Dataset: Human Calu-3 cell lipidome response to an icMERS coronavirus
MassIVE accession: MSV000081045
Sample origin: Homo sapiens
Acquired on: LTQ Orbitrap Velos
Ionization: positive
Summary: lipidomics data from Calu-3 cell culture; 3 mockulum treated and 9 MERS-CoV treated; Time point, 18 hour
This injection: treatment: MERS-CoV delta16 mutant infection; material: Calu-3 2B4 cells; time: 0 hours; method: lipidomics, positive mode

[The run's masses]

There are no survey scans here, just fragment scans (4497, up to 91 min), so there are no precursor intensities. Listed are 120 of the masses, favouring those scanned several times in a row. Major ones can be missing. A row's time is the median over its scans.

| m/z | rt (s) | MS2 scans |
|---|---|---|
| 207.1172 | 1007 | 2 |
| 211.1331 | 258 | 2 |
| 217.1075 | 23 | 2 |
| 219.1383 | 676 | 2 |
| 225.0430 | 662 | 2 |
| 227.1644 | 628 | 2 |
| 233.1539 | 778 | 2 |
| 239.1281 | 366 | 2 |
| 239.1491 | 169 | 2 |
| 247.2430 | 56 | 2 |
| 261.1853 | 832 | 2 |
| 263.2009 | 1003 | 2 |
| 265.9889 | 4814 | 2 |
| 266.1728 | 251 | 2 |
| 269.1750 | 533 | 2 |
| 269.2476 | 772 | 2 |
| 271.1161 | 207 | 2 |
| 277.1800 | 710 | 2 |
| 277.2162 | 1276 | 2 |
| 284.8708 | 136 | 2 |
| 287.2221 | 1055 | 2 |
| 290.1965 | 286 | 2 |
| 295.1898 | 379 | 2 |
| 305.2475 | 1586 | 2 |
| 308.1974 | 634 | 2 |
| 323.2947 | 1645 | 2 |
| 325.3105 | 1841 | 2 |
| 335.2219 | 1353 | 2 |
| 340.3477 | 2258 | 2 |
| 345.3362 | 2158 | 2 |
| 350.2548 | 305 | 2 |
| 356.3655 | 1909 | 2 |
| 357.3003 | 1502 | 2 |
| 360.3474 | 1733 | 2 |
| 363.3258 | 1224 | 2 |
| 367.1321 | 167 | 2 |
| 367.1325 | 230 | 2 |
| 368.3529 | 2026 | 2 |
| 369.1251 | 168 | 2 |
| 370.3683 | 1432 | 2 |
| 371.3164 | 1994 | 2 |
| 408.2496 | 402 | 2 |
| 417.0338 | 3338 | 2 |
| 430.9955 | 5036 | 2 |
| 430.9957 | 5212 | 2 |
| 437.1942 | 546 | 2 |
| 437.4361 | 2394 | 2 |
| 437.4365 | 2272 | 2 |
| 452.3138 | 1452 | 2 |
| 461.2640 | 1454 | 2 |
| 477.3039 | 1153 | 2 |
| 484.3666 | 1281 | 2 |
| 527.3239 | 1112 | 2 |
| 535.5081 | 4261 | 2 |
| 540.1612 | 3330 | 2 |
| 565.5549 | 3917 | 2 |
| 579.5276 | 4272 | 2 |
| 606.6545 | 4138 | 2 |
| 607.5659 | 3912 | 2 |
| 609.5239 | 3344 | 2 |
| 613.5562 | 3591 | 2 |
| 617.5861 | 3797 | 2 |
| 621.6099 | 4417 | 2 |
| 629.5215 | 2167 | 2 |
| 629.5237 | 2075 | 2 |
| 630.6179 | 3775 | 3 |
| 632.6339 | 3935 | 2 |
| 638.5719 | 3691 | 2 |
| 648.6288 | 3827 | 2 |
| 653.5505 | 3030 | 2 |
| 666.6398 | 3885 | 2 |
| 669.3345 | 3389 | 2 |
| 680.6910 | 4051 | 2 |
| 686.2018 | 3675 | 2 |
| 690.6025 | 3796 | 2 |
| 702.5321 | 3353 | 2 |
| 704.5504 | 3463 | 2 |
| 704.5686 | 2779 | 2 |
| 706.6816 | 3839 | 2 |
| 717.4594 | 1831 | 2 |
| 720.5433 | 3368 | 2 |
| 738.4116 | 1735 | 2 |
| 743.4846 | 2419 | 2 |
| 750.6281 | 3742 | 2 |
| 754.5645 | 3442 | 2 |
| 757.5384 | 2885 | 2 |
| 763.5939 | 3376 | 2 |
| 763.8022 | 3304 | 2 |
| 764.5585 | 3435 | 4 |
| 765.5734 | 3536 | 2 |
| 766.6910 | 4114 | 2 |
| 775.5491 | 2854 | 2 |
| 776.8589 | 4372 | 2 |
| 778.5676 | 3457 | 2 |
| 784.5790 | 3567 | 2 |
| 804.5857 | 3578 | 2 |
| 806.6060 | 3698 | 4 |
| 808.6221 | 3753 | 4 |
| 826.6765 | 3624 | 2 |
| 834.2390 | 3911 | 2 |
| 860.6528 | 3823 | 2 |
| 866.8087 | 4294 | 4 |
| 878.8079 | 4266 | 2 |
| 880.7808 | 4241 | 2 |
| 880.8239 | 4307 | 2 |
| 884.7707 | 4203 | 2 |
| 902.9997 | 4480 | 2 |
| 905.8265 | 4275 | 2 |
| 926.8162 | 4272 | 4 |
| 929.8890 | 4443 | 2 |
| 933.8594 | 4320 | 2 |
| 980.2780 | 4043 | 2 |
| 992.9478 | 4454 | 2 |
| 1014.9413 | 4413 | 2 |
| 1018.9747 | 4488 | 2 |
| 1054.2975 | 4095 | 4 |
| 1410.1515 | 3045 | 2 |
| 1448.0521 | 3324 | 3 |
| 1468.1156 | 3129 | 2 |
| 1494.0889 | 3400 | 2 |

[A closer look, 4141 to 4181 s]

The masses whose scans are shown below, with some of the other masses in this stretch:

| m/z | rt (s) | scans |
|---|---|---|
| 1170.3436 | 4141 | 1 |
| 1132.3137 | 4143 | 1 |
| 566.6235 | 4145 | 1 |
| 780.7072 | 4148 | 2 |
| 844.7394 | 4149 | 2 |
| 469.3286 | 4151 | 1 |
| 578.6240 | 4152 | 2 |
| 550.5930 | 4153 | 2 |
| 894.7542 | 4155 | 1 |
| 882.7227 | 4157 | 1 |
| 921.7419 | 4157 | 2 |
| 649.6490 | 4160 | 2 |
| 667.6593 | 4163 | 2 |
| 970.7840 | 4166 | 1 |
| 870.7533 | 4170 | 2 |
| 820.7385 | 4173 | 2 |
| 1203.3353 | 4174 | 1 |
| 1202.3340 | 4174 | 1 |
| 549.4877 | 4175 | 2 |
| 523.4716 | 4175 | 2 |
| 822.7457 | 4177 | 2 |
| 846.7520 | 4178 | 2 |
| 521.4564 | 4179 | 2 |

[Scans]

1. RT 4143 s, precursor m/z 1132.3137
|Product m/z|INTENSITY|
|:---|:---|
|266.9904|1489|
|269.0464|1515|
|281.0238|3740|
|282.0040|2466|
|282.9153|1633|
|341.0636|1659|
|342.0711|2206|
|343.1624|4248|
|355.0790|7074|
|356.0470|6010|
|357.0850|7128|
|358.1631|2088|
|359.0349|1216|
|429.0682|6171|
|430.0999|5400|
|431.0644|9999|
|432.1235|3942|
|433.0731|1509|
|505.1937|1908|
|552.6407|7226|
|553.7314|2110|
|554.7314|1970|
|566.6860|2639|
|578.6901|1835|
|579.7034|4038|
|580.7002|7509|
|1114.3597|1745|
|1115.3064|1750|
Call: Reads as siloxane background ion. This scan alone may not settle the call. (p = 0.93)

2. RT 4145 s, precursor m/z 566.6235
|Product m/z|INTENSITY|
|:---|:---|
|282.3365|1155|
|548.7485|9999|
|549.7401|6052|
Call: Reads as inorganic or metal-containing ion. (p = 0.80)

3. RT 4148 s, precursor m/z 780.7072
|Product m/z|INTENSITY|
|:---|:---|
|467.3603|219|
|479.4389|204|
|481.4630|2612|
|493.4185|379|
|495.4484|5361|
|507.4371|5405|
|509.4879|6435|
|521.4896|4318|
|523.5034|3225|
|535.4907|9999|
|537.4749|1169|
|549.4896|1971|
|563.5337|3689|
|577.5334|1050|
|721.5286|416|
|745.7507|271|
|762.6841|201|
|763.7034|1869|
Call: Ion formula C48H94NO6+; adduct and structure open.

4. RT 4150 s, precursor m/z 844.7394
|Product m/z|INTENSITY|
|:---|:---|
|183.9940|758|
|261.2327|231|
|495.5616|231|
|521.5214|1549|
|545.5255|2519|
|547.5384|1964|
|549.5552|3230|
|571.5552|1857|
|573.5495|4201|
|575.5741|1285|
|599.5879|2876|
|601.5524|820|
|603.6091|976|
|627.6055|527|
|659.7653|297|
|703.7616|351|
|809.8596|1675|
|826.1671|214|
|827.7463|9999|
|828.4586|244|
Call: Ion formula probably C53H98NO6+.

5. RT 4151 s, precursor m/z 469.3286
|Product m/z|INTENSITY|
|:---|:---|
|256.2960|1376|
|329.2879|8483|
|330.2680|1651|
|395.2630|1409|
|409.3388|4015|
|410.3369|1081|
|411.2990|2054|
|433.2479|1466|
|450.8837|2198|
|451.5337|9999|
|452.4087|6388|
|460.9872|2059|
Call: Ion formula probably C28H46NaO4+. This ion alone may not settle the call.

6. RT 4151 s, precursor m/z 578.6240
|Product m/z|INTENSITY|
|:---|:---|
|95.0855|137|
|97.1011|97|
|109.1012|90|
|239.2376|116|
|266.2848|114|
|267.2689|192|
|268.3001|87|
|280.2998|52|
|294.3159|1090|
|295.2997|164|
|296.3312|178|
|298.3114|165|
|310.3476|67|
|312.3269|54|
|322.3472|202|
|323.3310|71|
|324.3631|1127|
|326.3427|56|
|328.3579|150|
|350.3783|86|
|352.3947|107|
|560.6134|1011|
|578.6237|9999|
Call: Likely formula C39H79NO ([M+H]+, ion C39H80NO+). (p = 0.83).
Fragment ions:
578.6237 C39H80NO+ (precursor)
560.6134 C39H78N+ (loss of H2O)
352.3947 C24H50N+
350.3783 C24H48N+
328.3579 C21H46NO+
326.3427 C21H44NO+
324.3631 C22H46N+
323.3310 C22H43O+
322.3472 C22H44N+
312.3269 C20H42NO+
310.3476 C21H44N+
298.3114 C19H40NO+
296.3312 C20H42N+
295.2997 C20H39O+
294.3159 C20H40N+
280.2998 C19H38N+
268.3001 C18H38N+
267.2689 C18H35O+
266.2848 C18H36N+
239.2376 C16H31O+
109.1012 C8H13+
97.1011 C7H13+
95.0855 C7H11+

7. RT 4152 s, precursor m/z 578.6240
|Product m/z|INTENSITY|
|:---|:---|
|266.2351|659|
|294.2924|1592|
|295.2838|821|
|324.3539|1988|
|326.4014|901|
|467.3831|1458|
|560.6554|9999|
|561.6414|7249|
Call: Ion formula C39H80NO+; adduct and structure open. This scan alone may not settle the call.

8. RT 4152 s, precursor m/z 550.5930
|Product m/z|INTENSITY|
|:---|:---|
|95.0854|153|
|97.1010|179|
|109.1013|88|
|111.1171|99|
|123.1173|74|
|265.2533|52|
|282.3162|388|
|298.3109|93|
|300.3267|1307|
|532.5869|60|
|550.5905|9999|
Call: Ion formula C37H76NO+; adduct and structure open. (p = 0.97).
Fragment ions:
550.5905 C37H76NO+ (precursor)
300.3267 C19H42NO+
298.3109 C19H40NO+
282.3162 C19H40N+
123.1173 C9H15+
111.1171 C8H15+
109.1013 C8H13+
97.1010 C7H13+
95.0854 C7H11+

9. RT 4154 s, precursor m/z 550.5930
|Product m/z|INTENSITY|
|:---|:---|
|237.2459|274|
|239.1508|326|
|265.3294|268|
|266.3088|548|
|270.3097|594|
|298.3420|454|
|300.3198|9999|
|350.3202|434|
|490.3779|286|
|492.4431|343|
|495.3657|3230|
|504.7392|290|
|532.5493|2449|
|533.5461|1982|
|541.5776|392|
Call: Ion formula C37H76NO+; adduct and structure open. This scan alone may not settle the call.

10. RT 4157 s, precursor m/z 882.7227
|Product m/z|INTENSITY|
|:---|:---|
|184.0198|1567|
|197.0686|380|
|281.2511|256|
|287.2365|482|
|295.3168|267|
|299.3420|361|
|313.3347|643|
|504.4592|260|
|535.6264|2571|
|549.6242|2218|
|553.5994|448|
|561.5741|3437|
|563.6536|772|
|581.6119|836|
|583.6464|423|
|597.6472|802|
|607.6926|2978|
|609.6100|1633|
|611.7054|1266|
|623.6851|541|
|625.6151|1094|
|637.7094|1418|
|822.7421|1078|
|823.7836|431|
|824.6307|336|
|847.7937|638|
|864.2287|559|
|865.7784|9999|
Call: Ion formula probably C52H99NO7P+. The selected precursor is its M+2 isotope peak.

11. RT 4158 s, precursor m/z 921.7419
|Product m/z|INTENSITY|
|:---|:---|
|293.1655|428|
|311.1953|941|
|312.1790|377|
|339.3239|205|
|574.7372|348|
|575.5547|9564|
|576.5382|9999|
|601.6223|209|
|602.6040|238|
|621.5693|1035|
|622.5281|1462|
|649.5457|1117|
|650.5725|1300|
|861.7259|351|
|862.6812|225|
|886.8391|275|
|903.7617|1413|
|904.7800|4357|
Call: Ion formula probably C54H102N2O7P+. This ion alone may not settle the call. (p = 0.57).
Fragment ions:
649.5457 C39H74N2O3P+
621.5693 C35H78N2O4P+
293.1655 C19H21N2O+

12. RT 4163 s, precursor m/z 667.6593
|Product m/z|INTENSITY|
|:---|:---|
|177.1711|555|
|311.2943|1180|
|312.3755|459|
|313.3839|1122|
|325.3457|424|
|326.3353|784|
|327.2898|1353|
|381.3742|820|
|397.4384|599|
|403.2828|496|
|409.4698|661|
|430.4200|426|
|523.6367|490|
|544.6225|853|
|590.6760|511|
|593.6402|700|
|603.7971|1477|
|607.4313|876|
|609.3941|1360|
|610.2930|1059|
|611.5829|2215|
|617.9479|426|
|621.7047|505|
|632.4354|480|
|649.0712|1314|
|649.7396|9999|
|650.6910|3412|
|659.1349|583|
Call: Ion formula probably C43H87O4+. This scan alone may not settle the call.

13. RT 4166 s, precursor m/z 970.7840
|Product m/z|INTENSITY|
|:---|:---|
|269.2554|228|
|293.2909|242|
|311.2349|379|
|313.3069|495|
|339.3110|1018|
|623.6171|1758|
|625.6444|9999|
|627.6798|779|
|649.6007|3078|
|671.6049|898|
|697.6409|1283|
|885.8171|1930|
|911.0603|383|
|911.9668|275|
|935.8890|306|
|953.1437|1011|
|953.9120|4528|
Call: Ion formula C63H104NO6+; adduct and structure open. This scan alone may not settle the call.

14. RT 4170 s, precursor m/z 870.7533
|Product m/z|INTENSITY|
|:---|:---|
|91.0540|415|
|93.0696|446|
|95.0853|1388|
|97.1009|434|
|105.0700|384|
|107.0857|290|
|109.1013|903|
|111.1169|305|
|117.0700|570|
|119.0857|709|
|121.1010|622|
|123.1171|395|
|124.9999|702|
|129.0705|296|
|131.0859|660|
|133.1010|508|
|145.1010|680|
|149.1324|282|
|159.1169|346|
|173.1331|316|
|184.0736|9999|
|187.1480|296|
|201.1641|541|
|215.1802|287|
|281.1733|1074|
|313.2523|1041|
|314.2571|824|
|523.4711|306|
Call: By mass alone: 145.1010 C11H13+, 133.1010 C10H13+, 131.0859 C10H11+, 121.1010 C9H13+, 119.0857 C9H11+, 117.0700 C9H9+, 109.1013 C8H13+, 95.0853 C7H11+. No confident formula. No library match.

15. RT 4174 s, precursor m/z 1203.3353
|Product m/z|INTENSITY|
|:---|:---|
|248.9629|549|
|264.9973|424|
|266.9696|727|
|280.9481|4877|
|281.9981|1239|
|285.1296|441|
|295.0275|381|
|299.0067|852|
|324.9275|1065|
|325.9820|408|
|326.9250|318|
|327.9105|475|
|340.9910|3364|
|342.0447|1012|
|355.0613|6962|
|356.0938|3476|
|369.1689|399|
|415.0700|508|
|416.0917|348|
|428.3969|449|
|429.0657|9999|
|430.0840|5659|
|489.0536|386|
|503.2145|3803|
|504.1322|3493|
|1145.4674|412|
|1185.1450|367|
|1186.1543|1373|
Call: Reads as siloxane background ion. This scan alone may not settle the call. (p = 0.93)

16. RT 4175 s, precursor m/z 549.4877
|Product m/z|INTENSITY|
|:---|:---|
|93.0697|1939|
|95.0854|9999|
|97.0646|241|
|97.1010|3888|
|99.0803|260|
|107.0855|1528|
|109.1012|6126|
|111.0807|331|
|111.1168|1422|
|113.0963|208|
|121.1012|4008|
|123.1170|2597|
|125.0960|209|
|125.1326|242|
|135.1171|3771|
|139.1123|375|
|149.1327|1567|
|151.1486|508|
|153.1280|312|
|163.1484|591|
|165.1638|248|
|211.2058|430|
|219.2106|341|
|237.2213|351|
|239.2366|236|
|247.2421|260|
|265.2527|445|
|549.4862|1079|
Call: Ion formula C35H65O4+; adduct and structure open. (p = 0.99).
Fragment ions:
549.4862 C35H65O4+ (precursor)
265.2527 C18H33O+
211.2058 C14H27O+
163.1484 C12H19+
151.1486 C11H19+
149.1327 C11H17+
135.1171 C10H15+
123.1170 C9H15+
121.1012 C9H13+
111.1168 C8H15+
109.1012 C8H13+
107.0855 C8H11+
97.1010 C7H13+
95.0854 C7H11+
93.0697 C7H9+

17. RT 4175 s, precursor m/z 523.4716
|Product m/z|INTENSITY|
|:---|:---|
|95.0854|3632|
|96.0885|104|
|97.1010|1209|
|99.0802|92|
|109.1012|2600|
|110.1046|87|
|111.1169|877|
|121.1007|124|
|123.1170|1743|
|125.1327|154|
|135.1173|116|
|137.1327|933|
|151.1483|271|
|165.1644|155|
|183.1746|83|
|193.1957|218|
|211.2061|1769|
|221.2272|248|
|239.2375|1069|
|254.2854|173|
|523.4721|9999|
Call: Ion formula C33H63O4+; adduct and structure open. (p = 0.96).
Fragment ions:
523.4721 C33H63O4+ (precursor)
239.2375 C16H31O+
221.2272 C16H29+
211.2061 C14H27O+
193.1957 C14H25+
165.1644 C12H21+
151.1483 C11H19+
137.1327 C10H17+
125.1327 C9H17+
123.1170 C9H15+
111.1169 C8H15+
109.1012 C8H13+
97.1010 C7H13+
95.0854 C7H11+

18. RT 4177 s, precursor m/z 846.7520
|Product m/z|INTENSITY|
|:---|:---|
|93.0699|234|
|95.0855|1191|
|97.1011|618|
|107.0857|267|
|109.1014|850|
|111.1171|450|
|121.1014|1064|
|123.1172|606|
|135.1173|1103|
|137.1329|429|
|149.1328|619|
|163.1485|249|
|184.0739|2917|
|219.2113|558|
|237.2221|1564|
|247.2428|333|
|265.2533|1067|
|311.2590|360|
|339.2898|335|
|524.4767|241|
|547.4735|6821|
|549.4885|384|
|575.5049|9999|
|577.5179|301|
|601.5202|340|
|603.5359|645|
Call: triacylglycerol; TG 50:3; C53H96O6; [M+NH4]+. Only the total of carbons and double bonds is known.
Fragment ions:
603.5359 C39H71O4+
575.5049 C37H67O4+
547.4735 C35H63O4+
265.2533 C18H33O+
237.2221 C16H29O+
219.2113 C16H27+
149.1328 C11H17+
137.1329 C10H17+
135.1173 C10H15+
123.1172 C9H15+
121.1014 C9H13+
111.1171 C8H15+
109.1014 C8H13+
97.1011 C7H13+
95.0855 C7H11+

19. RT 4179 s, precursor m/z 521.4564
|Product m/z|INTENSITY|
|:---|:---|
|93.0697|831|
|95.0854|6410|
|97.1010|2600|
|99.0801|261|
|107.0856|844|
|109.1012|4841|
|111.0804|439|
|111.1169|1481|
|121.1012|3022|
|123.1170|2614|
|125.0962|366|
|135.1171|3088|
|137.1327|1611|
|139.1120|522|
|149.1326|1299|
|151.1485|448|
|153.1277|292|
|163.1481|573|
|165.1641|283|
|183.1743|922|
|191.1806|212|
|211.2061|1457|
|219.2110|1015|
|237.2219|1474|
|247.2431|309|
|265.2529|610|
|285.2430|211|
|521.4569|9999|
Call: Ion formula C33H61O4+; adduct and structure open. (p = 1.00).
Fragment ions:
521.4569 C33H61O4+ (precursor)
265.2529 C18H33O+
247.2431 C18H31+
237.2219 C16H29O+
219.2110 C16H27+
211.2061 C14H27O+
183.1743 C12H23O+
165.1641 C12H21+
163.1481 C12H19+
153.1277 C10H17O+
151.1485 C11H19+
149.1326 C11H17+
139.1120 C9H15O+
137.1327 C10H17+
135.1171 C10H15+
125.0962 C8H13O+
123.1170 C9H15+
121.1012 C9H13+
111.1169 C8H15+
111.0804 C7H11O+
109.1012 C8H13+
107.0856 C8H11+
99.0801 C6H11O+
97.1010 C7H13+
95.0854 C7H11+
93.0697 C7H9+

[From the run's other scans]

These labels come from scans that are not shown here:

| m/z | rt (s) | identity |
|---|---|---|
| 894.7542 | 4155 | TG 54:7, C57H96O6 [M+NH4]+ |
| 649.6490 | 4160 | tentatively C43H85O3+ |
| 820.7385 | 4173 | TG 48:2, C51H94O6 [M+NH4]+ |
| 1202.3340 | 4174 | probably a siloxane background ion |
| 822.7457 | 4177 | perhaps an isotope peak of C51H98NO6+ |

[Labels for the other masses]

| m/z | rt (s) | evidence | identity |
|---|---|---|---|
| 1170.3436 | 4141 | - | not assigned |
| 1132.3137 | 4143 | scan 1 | probably a siloxane background ion |
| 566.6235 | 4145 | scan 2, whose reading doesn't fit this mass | not assigned |
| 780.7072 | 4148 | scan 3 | probably C48H94NO6+ |
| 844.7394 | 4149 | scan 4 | tentatively C53H98NO6+ |
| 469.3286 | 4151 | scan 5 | tentatively C28H46NaO4+ |
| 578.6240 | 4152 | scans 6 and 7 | probably C39H79NO [M+H]+ |
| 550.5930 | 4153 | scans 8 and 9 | C37H76NO+ |
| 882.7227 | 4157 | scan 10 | perhaps an isotope peak of C52H99NO7P+ |
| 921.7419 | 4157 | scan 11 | tentatively C54H102N2O7P+ |
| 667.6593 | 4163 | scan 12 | tentatively C43H87O4+ |
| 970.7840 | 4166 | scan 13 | probably C63H104NO6+ |
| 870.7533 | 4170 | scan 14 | not assigned |
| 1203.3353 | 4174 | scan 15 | probably a siloxane background ion |
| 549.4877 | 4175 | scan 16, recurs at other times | C35H65O4+ (perhaps background, or a peak's tail) |
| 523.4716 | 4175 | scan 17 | C33H63O4+ |
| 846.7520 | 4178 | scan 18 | TG 50:3, C53H96O6 [M+NH4]+ |
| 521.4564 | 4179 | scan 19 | C33H61O4+ |